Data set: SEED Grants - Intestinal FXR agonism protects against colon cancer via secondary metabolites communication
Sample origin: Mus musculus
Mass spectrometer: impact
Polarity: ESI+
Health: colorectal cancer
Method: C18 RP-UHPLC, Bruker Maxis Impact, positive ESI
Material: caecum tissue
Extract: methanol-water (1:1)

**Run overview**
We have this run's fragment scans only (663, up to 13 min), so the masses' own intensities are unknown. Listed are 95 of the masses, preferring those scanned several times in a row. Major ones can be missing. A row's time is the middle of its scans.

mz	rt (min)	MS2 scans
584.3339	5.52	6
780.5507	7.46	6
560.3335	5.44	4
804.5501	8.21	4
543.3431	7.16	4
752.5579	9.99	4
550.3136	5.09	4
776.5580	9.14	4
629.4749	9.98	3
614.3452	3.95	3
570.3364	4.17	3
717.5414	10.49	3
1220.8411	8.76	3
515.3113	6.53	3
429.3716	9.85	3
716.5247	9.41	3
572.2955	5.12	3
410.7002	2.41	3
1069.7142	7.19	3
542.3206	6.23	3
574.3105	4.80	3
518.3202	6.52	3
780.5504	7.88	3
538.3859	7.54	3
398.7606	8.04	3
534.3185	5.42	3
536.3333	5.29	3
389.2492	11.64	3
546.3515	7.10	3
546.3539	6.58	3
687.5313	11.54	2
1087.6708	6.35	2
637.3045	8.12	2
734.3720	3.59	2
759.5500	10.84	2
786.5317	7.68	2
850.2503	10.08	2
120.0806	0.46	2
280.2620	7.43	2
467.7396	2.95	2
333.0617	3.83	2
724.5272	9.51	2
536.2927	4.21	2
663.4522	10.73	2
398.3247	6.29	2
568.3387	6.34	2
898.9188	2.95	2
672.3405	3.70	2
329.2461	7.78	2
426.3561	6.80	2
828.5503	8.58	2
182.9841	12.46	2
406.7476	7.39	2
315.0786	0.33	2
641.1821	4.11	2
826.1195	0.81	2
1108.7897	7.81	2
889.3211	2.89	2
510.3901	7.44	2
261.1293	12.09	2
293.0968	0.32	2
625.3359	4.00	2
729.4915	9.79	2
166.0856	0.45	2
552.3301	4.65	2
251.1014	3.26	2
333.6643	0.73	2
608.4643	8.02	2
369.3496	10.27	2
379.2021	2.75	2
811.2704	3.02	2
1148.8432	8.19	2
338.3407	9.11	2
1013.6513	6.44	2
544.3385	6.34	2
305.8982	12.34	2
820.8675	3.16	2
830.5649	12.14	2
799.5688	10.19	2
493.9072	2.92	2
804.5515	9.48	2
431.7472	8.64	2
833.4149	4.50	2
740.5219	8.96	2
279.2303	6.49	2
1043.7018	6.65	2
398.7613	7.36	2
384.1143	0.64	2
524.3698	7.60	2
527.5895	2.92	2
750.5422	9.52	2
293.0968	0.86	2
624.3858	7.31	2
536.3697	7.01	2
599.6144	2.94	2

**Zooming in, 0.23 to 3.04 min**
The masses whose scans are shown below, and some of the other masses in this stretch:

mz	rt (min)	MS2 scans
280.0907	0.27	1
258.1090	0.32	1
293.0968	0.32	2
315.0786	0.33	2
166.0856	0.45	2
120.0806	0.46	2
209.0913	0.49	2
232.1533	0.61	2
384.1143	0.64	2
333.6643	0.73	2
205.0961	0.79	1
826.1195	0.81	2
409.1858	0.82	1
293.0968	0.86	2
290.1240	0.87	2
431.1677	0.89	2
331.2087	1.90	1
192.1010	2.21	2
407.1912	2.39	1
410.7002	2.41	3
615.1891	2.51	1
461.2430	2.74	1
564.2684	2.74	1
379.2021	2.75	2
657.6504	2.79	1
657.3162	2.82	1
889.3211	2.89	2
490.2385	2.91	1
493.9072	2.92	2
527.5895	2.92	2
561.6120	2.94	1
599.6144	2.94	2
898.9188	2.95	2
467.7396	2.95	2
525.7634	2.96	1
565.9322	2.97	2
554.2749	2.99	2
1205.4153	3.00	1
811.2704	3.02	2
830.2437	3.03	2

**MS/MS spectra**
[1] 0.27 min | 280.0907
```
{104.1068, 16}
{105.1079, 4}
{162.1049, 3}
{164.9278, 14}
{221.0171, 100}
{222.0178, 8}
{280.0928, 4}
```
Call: [M+Na]+ of C8H20NO6P: Glycero-3-phosphocholine, C[N+](C)(C)CCOP(=O)([O-])OCC(O)CO. (p = 0.91). Likely class: Glycerophospholipids. This scan alone may not settle the call.
Assigned peaks: m/z 280.0928 C8H20NNaO6P+ precursor | m/z 221.0171 C5H11NaO6P+ loss of C3H9N | m/z 104.1068 C5H14NO+ choline
Structure candidates for C8H20NO6P [M+Na]+, most likely first: 0.91 Glycero-3-phosphocholine, C[N+](C)(C)CCOP(=O)([O-])OCC(O)CO | 0.09 other

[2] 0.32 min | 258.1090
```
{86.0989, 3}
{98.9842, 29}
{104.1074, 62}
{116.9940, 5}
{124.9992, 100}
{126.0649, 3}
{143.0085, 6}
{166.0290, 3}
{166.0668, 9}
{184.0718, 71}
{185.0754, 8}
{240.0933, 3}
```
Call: Elutes with scan 1, and together they fit one molecule, C8H20NO6P, as [M+Na]+ there and [M+H]+ here. The ion is then C8H21NO6P+.
Assigned peaks: m/z 124.9992 C2H6O4P+ | m/z 104.1074 C5H14NO+ | m/z 98.9842 H4O4P+

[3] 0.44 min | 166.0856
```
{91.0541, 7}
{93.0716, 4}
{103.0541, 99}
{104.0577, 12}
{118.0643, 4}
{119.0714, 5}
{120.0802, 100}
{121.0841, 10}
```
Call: Tentatively Phenylalanine, NC(Cc1ccccc1)C(=O)O (C9H11NO2, [M+H]+). (p = 0.67).
Assigned peaks: m/z 120.0802 C8H10N+ loss of CH2O2 | m/z 103.0541 C8H7+ loss of CH5NO2 | m/z 91.0541 C7H7+ loss of C2H5NO2
Structure candidates for C9H11NO2 [M+H]+, most likely first: 0.67 Phenylalanine, NC(Cc1ccccc1)C(=O)O | 0.33 other

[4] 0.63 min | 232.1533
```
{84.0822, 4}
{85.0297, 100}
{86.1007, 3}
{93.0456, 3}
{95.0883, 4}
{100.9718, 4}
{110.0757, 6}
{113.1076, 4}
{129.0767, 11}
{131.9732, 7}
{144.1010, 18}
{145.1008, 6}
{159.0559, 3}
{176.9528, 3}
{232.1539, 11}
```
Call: Ion formula C11H22NO4+; adduct and structure open. This scan alone may not settle the call.

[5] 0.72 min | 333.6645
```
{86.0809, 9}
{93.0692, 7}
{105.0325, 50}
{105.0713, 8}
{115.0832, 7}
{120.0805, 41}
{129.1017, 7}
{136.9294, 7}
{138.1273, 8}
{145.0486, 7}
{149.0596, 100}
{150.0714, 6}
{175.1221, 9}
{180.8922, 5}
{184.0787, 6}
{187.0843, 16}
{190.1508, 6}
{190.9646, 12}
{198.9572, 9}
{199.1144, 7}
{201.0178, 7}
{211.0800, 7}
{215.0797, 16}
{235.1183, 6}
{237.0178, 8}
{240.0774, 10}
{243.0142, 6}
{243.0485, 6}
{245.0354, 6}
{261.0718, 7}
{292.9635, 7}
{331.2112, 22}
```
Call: Fragments with one fitting formula: 120.0805 C8H10N+, 93.0692 C7H9+.

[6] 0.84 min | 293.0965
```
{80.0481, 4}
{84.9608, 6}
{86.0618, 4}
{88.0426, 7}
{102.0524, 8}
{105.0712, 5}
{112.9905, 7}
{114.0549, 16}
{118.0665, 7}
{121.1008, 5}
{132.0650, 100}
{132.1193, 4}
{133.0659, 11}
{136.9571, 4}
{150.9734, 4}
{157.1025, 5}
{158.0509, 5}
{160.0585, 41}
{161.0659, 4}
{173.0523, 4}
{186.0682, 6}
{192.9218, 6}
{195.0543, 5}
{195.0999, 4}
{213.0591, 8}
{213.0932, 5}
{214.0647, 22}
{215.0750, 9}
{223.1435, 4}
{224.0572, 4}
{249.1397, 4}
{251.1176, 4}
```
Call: Tentatively EDTA, O=C(O)CN(CCN(CC(=O)O)CC(=O)O)CC(=O)O (C10H16N2O8, [M+H]+). (p = 0.60). Likely class: Carboxylic acids and derivatives. This scan alone may not settle the call.
Assigned peaks: m/z 215.0750 C6H15O8+ loss of C4H2N2 | m/z 213.0591 C6H13O8+ loss of C4H4N2 | m/z 132.0650 C5H10NO3+ | m/z 121.1008 C9H13+ | m/z 114.0549 C5H8NO2+
Structure candidates for C10H16N2O8 [M+H]+, most likely first: 0.60 EDTA, O=C(O)CN(CCN(CC(=O)O)CC(=O)O)CC(=O)O | 0.40 other

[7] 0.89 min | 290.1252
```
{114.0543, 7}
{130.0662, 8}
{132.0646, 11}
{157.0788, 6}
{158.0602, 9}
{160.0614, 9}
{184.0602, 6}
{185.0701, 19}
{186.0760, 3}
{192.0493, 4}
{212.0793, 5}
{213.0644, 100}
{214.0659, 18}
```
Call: Fragments with one fitting formula: 132.0646 C5H10NO3+, 114.0543 C5H8NO2+.

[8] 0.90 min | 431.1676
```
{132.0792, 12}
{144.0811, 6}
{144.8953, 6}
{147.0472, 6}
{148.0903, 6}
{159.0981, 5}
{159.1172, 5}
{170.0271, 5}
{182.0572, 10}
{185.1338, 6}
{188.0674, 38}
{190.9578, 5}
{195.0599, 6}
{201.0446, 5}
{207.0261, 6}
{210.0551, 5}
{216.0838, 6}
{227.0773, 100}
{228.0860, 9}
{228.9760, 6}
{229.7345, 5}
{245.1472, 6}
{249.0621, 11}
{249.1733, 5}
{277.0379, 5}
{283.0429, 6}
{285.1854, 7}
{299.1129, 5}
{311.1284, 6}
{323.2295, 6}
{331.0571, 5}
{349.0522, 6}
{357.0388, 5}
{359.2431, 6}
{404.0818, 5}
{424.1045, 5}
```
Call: Ion formula probably C22H24N4NaO4+. (p = 0.65).
Assigned peaks: m/z 299.1129 C15H15N4O3+ | m/z 283.0429 C11H8N4NaO4+ | m/z 210.0551 C13H8NO2+ | m/z 188.0674 C9H11NNaO2+ | m/z 182.0572 C10H9NNaO+ | m/z 159.1172 C12H15+ | m/z 144.0811 C10H10N+

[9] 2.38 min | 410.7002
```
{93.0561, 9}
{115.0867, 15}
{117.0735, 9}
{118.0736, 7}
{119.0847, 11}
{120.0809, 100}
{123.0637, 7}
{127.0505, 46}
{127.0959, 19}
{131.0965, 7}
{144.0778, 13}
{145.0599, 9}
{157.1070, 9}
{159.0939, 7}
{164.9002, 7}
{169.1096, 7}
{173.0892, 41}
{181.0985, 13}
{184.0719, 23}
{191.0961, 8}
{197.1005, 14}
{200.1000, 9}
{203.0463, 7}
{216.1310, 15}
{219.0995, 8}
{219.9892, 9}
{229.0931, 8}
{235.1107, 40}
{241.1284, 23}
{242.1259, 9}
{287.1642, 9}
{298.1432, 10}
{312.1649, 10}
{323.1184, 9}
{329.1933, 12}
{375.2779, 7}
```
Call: Fragments with one fitting formula: 145.0599 C5H9N2O3+, 120.0809 C8H10N+, 119.0847 C9H11+, 115.0867 C5H11N2O+.

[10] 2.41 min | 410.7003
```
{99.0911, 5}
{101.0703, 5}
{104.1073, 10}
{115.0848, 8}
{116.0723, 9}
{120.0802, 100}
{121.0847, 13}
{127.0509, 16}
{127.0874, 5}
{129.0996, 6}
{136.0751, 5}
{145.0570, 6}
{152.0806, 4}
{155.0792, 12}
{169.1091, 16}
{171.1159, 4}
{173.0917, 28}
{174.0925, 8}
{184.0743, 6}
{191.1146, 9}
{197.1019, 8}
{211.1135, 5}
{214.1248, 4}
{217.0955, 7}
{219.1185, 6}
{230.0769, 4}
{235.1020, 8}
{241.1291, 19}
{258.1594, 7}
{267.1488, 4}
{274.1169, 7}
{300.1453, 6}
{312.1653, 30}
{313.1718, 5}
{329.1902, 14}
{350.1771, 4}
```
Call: Fragments with one fitting formula: 173.0917 C7H13N2O3+, 120.0802 C8H10N+, 104.1073 C5H14NO+, 99.0911 C5H11N2+.

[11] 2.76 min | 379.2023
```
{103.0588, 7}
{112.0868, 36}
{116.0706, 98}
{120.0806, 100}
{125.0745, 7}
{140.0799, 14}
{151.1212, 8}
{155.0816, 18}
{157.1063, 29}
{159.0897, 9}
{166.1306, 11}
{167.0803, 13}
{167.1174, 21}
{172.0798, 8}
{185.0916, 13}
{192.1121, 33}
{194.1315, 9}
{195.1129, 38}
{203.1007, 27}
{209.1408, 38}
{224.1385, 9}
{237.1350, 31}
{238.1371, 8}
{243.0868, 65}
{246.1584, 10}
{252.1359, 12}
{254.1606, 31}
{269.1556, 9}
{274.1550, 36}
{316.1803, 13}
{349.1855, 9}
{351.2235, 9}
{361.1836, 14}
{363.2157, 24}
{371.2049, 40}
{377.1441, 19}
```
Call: Fragments with one fitting formula: 167.1174 C9H15N2O+, 120.0806 C8H10N+, 116.0706 C5H10NO2+.

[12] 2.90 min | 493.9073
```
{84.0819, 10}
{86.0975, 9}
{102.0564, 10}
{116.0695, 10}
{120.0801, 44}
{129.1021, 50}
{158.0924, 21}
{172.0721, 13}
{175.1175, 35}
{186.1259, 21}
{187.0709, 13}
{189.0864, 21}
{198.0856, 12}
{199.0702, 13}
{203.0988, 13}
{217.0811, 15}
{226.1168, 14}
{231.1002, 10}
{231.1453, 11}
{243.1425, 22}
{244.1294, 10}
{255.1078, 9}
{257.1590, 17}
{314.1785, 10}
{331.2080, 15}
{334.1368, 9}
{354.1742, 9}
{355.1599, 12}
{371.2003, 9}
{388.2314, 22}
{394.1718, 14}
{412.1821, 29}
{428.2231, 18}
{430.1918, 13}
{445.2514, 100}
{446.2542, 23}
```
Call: Fragments with one fitting formula: 129.1021 C6H13N2O+, 120.0801 C8H10N+, 116.0695 C5H10NO2+.

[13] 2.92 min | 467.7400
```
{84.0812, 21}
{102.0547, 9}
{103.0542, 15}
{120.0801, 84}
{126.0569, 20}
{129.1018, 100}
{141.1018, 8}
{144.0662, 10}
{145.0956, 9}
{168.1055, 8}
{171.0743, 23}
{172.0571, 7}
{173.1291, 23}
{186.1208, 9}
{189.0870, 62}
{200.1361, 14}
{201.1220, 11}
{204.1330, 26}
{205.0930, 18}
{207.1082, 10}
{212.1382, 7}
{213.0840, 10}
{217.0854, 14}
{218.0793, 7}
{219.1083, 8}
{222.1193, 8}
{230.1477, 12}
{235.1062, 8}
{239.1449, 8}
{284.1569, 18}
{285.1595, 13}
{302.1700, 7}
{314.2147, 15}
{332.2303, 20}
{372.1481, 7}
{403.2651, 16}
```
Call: Fragments with one fitting formula: 141.1018 C7H13N2O+, 129.1018 C6H13N2O+, 120.0801 C8H10N+, 103.0542 C8H7+, 102.0547 C4H8NO2+, 84.0812 C5H10N+.

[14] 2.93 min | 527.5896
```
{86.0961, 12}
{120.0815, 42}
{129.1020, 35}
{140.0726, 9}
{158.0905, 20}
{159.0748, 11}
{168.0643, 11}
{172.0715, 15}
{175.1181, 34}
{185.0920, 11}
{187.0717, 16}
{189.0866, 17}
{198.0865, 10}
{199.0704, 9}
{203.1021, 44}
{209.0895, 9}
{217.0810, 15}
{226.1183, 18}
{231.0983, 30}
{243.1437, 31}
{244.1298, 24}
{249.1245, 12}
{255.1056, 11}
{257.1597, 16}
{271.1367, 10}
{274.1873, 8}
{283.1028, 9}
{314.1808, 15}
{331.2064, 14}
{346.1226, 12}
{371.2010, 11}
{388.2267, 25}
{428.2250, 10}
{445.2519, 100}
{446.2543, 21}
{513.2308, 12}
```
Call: Fragments with one fitting formula: 129.1020 C6H13N2O+, 86.0961 C5H12N+.

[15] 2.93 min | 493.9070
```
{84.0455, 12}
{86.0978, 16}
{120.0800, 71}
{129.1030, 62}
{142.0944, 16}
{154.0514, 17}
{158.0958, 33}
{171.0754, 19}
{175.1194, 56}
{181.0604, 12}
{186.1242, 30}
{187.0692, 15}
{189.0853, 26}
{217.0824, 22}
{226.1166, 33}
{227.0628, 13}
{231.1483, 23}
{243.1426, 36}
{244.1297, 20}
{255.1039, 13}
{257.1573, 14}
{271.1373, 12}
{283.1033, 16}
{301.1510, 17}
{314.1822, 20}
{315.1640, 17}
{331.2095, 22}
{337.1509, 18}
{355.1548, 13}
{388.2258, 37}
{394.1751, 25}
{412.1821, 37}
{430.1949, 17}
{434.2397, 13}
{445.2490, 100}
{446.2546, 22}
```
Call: Fragments with one fitting formula: 171.0754 C7H11N2O3+, 158.0958 C11H12N+, 120.0800 C8H10N+.

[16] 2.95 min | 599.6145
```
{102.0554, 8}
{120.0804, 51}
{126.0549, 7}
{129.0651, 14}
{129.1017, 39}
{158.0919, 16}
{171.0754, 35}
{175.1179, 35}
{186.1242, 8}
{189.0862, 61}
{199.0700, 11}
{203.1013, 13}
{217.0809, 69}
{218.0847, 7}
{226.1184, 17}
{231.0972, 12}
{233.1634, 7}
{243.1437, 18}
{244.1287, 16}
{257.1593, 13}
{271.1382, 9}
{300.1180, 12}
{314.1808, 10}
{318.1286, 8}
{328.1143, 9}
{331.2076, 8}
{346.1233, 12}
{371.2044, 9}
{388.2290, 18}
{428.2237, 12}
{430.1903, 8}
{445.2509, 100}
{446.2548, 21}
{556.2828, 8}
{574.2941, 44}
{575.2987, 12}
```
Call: Fragments with one fitting formula: 171.0754 C7H11N2O3+, 158.0919 C6H12N3O2+, 129.0651 C5H9N2O2+, 126.0549 C6H8NO2+, 120.0804 C8H10N+, 102.0554 C4H8NO2+.

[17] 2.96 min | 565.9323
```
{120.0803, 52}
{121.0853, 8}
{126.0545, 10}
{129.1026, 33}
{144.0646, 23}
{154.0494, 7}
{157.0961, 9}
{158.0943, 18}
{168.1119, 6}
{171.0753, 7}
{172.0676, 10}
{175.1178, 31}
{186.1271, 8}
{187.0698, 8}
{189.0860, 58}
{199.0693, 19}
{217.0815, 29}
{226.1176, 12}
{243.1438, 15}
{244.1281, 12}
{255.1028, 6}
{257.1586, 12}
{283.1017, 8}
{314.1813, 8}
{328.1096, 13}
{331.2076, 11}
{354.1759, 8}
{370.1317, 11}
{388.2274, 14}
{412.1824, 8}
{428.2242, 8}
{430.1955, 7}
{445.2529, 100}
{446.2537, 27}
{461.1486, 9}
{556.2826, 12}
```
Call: Fragments with one fitting formula: 171.0753 C7H11N2O3+, 168.1119 C8H14N3O+, 154.0494 C7H8NO3+, 144.0646 C6H10NO3+, 129.1026 C6H13N2O+, 120.0803 C8H10N+.

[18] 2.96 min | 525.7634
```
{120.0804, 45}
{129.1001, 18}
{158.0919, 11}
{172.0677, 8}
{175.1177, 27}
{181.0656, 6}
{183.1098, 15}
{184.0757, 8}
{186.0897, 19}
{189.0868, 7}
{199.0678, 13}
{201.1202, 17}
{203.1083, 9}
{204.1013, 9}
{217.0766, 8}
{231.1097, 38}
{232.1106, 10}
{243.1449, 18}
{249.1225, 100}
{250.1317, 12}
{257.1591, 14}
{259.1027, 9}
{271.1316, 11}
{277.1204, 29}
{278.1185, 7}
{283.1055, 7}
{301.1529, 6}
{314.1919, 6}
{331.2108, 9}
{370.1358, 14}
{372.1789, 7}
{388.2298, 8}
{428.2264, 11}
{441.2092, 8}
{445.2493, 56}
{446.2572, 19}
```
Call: Fragments with one fitting formula: 158.0919 C6H12N3O2+, 120.0804 C8H10N+.

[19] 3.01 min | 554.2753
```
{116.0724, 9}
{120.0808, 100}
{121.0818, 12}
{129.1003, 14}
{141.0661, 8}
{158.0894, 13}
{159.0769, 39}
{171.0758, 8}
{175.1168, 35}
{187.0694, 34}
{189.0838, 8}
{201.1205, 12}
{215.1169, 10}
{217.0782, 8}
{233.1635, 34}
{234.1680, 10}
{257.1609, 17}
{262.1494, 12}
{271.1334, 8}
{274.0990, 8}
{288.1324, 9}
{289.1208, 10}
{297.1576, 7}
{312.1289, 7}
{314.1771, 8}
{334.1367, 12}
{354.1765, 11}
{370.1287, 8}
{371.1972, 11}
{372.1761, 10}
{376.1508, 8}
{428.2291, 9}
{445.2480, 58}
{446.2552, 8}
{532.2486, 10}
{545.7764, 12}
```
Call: Fragments with one fitting formula: 171.0758 C7H11N2O3+, 120.0808 C8H10N+.

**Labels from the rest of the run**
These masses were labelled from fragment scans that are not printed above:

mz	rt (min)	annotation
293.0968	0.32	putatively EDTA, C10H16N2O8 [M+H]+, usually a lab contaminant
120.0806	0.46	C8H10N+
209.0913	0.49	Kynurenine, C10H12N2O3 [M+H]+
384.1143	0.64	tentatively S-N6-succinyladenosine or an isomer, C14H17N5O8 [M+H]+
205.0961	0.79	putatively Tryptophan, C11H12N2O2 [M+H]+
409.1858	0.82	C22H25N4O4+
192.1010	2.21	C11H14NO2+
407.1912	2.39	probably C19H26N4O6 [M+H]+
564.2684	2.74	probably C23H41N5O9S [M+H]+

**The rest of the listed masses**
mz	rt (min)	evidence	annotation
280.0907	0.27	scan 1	likely Glycero-3-phosphocholine, C8H20NO6P [M+Na]+
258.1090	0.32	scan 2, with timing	probably [M+H]+ of the molecule that gives 280.0907 (likely Glycero-3-phosphocholine)
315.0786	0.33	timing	probably [M+Na]+ of the molecule that gives 293.0968 (putatively EDTA), usually a lab contaminant
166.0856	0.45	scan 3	tentatively Phenylalanine, C9H11NO2 [M+H]+
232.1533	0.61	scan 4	probably C11H22NO4+
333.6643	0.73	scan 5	unknown
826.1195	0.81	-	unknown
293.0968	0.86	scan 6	tentatively EDTA, C10H16N2O8 [M+H]+, usually a lab contaminant
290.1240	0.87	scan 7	unknown
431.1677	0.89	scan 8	tentatively C22H24N4NaO4+
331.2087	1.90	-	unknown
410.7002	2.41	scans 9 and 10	unknown
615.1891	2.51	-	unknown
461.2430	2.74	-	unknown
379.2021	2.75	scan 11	unknown
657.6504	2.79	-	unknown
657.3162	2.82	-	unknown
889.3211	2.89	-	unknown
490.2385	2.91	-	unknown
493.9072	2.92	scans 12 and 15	unknown
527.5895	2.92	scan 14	unknown
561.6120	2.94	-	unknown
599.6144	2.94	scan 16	unknown
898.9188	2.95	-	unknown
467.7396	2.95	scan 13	unknown
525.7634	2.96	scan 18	unknown
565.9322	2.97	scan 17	unknown
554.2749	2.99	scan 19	unknown
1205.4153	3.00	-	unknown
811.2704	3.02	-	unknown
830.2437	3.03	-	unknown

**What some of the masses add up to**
- At 0.27 min, 2 masses probably come from one molecule, likely Glycero-3-phosphocholine (C8H20NO6P): 280.0907 [M+Na]+ and 258.1090 [M+H]+.
- At 0.32 min, 2 masses probably come from one molecule, putatively EDTA (C10H16N2O8), usually a lab contaminant: 293.0968 [M+H]+ and 315.0786 [M+Na]+.